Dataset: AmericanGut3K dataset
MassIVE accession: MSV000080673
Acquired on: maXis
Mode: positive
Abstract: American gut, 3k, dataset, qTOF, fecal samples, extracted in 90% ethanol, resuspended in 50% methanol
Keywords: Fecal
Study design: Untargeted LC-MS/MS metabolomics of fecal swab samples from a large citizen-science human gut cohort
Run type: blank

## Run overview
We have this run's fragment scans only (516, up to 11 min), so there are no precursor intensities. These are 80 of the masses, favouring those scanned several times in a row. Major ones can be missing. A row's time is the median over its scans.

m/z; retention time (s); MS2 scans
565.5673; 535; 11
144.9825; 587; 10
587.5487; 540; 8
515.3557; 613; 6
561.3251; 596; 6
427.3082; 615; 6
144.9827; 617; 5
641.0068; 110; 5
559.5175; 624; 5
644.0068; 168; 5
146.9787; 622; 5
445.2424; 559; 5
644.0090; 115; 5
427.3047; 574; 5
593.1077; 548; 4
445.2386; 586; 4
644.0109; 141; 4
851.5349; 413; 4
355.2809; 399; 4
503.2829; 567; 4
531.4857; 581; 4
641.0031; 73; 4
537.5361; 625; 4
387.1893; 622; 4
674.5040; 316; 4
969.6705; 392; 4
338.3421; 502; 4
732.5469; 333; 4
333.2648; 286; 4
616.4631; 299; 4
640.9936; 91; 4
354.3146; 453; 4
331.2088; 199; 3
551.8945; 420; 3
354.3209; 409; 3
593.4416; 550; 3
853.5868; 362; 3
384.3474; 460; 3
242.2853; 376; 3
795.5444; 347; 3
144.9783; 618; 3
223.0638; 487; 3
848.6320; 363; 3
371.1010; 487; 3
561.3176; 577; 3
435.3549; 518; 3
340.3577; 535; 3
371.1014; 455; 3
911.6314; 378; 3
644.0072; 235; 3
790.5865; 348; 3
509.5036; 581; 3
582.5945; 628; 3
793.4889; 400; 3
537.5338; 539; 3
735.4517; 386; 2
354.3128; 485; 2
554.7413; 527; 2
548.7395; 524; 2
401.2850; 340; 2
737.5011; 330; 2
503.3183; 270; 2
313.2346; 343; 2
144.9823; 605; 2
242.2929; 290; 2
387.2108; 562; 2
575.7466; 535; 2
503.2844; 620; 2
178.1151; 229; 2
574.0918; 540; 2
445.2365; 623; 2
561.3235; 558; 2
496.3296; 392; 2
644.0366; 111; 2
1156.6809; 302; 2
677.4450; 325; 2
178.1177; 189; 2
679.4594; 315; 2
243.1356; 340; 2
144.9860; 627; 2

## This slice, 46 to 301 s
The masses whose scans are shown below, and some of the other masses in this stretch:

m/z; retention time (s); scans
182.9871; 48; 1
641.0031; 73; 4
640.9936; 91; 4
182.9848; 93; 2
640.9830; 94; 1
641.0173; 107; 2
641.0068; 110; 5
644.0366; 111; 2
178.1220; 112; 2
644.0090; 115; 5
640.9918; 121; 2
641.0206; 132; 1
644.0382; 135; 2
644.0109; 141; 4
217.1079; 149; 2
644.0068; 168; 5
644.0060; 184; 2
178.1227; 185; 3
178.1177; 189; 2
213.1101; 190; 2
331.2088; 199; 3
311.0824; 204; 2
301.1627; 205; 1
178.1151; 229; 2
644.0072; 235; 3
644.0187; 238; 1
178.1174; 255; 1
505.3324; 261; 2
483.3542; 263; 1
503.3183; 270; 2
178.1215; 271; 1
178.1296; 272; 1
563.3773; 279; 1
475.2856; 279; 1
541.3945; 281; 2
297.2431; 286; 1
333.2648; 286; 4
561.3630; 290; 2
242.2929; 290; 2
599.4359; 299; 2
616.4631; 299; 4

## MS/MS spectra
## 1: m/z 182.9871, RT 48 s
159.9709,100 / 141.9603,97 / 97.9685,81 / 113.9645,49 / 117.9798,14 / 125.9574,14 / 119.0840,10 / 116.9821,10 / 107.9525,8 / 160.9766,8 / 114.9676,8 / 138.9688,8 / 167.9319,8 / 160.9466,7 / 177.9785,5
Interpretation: Likely inorganic or metal-containing ion. (p = 0.80)

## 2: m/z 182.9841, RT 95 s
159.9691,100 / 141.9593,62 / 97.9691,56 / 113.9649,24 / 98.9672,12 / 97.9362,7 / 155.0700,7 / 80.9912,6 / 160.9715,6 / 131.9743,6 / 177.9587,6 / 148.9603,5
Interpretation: Likely inorganic or metal-containing ion. (p = 0.80)

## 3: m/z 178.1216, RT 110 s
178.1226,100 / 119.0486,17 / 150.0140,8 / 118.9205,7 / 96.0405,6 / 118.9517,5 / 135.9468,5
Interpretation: Tentative composition C11H16NO+. A better scan would help confirm this.

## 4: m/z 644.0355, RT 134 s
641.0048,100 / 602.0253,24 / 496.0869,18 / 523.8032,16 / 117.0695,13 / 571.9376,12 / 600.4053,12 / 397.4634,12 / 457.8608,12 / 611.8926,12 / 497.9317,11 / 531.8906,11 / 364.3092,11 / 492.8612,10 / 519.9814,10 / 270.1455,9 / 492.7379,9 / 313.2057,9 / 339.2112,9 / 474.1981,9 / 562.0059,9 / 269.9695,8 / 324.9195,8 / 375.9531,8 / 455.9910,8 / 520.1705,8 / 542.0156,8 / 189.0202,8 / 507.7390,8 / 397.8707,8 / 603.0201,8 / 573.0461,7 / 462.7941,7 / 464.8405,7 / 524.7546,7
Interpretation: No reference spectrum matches. No formula scored well. Precursor loses C2H2O to 602.0253. By mass alone: 117.0695 C9H9+.

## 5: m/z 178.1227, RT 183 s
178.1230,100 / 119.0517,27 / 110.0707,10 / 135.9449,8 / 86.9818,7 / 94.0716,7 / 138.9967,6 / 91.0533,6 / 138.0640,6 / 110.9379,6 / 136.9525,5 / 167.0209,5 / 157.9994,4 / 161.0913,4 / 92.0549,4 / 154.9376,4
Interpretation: Tentative composition C11H16NO+.

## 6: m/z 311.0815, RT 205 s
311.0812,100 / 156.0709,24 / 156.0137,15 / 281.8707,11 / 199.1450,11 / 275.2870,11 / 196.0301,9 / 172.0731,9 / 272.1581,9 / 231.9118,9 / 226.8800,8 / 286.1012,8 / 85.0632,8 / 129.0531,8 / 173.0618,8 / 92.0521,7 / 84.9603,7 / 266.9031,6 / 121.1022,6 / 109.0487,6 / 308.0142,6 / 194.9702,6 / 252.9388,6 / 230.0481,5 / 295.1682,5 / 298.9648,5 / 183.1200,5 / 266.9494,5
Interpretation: Tentatively Sulfadimethoxine, COc1cc(NS(=O)(=O)c2ccc(N)cc2)nc(OC)n1 or a related isomer (C12H14N4O4S, [M+H]+).

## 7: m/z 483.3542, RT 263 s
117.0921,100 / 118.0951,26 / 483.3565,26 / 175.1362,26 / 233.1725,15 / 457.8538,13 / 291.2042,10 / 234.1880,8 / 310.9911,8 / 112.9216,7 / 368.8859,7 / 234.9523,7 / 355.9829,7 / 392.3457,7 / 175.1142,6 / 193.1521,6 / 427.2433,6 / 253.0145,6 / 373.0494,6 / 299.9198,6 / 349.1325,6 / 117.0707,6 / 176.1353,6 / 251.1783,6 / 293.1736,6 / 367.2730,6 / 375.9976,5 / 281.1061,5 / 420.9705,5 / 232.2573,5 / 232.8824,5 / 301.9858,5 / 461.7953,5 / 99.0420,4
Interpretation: Tentative composition C24H51O9+.

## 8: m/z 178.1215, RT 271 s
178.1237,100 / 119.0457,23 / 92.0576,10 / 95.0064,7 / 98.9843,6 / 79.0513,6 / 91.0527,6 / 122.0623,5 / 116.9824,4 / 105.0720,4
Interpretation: Composition C11H16NO+; not identified further. A better scan would help confirm this.

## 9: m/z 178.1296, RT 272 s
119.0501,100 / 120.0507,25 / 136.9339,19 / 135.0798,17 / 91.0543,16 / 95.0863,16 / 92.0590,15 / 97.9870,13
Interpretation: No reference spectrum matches. No formula scored well.

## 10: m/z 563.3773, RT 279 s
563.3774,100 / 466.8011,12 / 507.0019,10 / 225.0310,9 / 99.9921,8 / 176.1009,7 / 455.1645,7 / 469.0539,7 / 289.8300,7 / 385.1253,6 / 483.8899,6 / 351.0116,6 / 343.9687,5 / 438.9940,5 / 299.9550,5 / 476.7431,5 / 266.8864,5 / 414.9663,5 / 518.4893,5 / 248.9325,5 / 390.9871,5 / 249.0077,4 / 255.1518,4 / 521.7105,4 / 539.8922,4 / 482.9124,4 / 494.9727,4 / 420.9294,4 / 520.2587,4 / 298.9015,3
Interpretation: Composition C27H56NaO10+; not identified further. This ion alone may not settle the call.

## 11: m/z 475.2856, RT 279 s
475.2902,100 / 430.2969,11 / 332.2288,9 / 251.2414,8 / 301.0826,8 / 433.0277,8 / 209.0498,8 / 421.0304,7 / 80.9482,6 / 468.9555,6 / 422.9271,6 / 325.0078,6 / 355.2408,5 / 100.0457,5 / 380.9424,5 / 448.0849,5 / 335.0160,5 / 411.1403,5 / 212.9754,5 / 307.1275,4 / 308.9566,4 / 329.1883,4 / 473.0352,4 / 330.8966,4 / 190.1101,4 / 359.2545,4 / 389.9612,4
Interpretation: Tentative composition C28H43O4S+. A better scan would help confirm this.

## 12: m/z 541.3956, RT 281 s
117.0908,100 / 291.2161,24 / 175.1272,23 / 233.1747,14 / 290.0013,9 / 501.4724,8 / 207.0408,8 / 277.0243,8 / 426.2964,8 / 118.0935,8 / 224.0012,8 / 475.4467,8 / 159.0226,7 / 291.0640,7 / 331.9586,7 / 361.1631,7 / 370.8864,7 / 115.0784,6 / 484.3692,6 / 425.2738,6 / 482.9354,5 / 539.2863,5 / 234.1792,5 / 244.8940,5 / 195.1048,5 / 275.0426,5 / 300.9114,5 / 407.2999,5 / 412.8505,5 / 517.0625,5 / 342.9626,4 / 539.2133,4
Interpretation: Likely PPG (9), CC(O)COC(C)COC(C)COC(C)COC(C)COC(C)COC(C)COC(C)COC(C)CO (C27H56O10, [M+H]+). (p = 0.83).
Possible structures for C27H56O10 [M+H]+ (probability):
PPG (9), CC(O)COC(C)COC(C)COC(C)COC(C)COC(C)COC(C)COC(C)COC(C)CO 0.83
none of these 0.17
Peak formulas, by exact mass:
117.0908 C6H13O2+
233.1747 C12H25O4+
291.2161 C15H31O5+
407.2999 C21H43O7+ loss of C6H14O3
425.2738 C20H41O9+ loss of C7H16O

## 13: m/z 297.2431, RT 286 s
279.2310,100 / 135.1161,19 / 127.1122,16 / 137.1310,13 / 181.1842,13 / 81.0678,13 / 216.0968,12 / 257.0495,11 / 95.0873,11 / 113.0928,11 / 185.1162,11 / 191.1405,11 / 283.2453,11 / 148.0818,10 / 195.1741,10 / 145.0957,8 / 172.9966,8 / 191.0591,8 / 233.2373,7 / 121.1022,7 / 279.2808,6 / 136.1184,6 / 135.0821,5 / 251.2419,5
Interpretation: C18H33O3+; most likely C18H32O3 as [M+H]+. No structure assigned. (p = 0.72).
Peak formulas, by exact mass:
127.1122 C8H15O+ loss of C10H18O2
135.1161 C10H15+ loss of C8H18O3
185.1162 C10H17O3+ loss of C8H16
195.1741 C13H23O+ loss of C5H10O2
279.2310 C18H31O2+ loss of H2O

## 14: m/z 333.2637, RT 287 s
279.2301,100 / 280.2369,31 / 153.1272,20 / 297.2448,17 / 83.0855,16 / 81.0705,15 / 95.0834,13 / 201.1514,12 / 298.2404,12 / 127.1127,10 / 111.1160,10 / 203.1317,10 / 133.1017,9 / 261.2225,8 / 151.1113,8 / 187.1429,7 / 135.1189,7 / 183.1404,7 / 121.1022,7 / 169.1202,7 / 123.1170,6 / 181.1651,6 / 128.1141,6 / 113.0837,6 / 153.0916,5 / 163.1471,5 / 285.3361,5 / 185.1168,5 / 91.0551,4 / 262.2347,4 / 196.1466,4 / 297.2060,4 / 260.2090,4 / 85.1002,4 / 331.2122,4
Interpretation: C18H37O5+; most likely C18H36O5 as [M+H]+. No structure assigned. A better scan would help confirm this. (p = 0.80).
Peak formulas, by exact mass:
81.0705 C6H9+
83.0855 C6H11+
85.1002 C6H13+
111.1160 C8H15+
123.1170 C9H15+
133.1017 C10H13+
151.1113 C10H15O+
153.0916 C9H13O2+
153.1272 C10H17O+
163.1471 C12H19+
279.2301 C18H31O2+ loss of 3 H2O

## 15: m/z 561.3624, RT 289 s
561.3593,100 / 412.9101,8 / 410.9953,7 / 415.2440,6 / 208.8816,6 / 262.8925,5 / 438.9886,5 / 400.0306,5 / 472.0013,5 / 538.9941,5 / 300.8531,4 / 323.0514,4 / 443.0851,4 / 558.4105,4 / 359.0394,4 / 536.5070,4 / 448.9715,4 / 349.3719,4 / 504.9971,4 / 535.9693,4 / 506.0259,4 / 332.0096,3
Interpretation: Tentative composition C27H54NaO10+. This ion alone may not settle the call.

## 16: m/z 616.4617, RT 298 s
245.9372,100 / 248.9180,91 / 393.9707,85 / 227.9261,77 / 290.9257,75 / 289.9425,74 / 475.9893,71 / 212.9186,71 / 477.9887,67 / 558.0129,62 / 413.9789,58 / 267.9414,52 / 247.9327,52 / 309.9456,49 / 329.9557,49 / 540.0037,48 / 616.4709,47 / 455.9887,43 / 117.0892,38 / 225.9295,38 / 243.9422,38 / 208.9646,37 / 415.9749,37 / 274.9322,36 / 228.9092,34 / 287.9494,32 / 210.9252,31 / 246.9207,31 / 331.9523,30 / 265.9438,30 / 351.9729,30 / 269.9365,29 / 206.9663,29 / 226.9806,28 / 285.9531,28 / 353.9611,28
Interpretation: Tentative composition C30H66NO11+. A better scan would help confirm this. Some main peaks are unassigned, so the spectrum may be mixed.

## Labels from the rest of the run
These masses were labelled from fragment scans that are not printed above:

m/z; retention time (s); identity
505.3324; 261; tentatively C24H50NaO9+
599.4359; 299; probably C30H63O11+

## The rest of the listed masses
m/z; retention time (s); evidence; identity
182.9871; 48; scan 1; probably an inorganic or metal-containing ion
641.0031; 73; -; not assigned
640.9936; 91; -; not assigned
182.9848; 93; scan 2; probably an inorganic or metal-containing ion
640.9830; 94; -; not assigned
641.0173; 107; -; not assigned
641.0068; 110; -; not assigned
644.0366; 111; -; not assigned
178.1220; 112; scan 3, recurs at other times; tentatively C11H16NO+ (perhaps background, or a peak's tail)
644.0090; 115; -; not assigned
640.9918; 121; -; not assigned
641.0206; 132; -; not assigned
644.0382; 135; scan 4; not assigned
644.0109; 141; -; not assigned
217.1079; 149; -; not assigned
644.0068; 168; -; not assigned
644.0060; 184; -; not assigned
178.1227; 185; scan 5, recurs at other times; tentatively C11H16NO+ (perhaps background, or a peak's tail)
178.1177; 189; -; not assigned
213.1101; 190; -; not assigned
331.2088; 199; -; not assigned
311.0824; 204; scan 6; tentatively Sulfadimethoxine or an isomer, C12H14N4O4S [M+H]+, often an added standard
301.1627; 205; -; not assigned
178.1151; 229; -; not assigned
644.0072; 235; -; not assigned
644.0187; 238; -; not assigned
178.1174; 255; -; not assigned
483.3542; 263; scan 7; tentatively C24H51O9+
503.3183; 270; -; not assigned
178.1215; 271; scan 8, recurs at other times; probably C11H16NO+ (perhaps background, or a peak's tail)
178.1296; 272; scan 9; not assigned
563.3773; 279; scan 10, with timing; probably [M+Na]+ of the molecule that gives 541.3945 (likely PPG (9)), usually a lab contaminant
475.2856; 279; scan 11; tentatively C28H43O4S+
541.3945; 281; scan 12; likely PPG (9), C27H56O10 [M+H]+, usually a lab contaminant
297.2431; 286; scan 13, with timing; probably [M+H-2H2O]+ of the molecule that gives 333.2648 (C18H36O5)
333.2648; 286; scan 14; probably C18H36O5 [M+H]+
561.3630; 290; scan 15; tentatively C27H54NaO10+
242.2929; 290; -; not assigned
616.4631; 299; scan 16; tentatively C30H66NO11+ (the spectrum may be mixed)

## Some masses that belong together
- At 281 s, 2 masses probably come from one molecule, likely PPG (9) (C27H56O10), usually a lab contaminant: 541.3945 [M+H]+ and 563.3773 [M+Na]+.
- At 286 s, 2 masses probably come from one molecule, C18H36O5: 333.2648 [M+H]+ and 297.2431 [M+H-2H2O]+.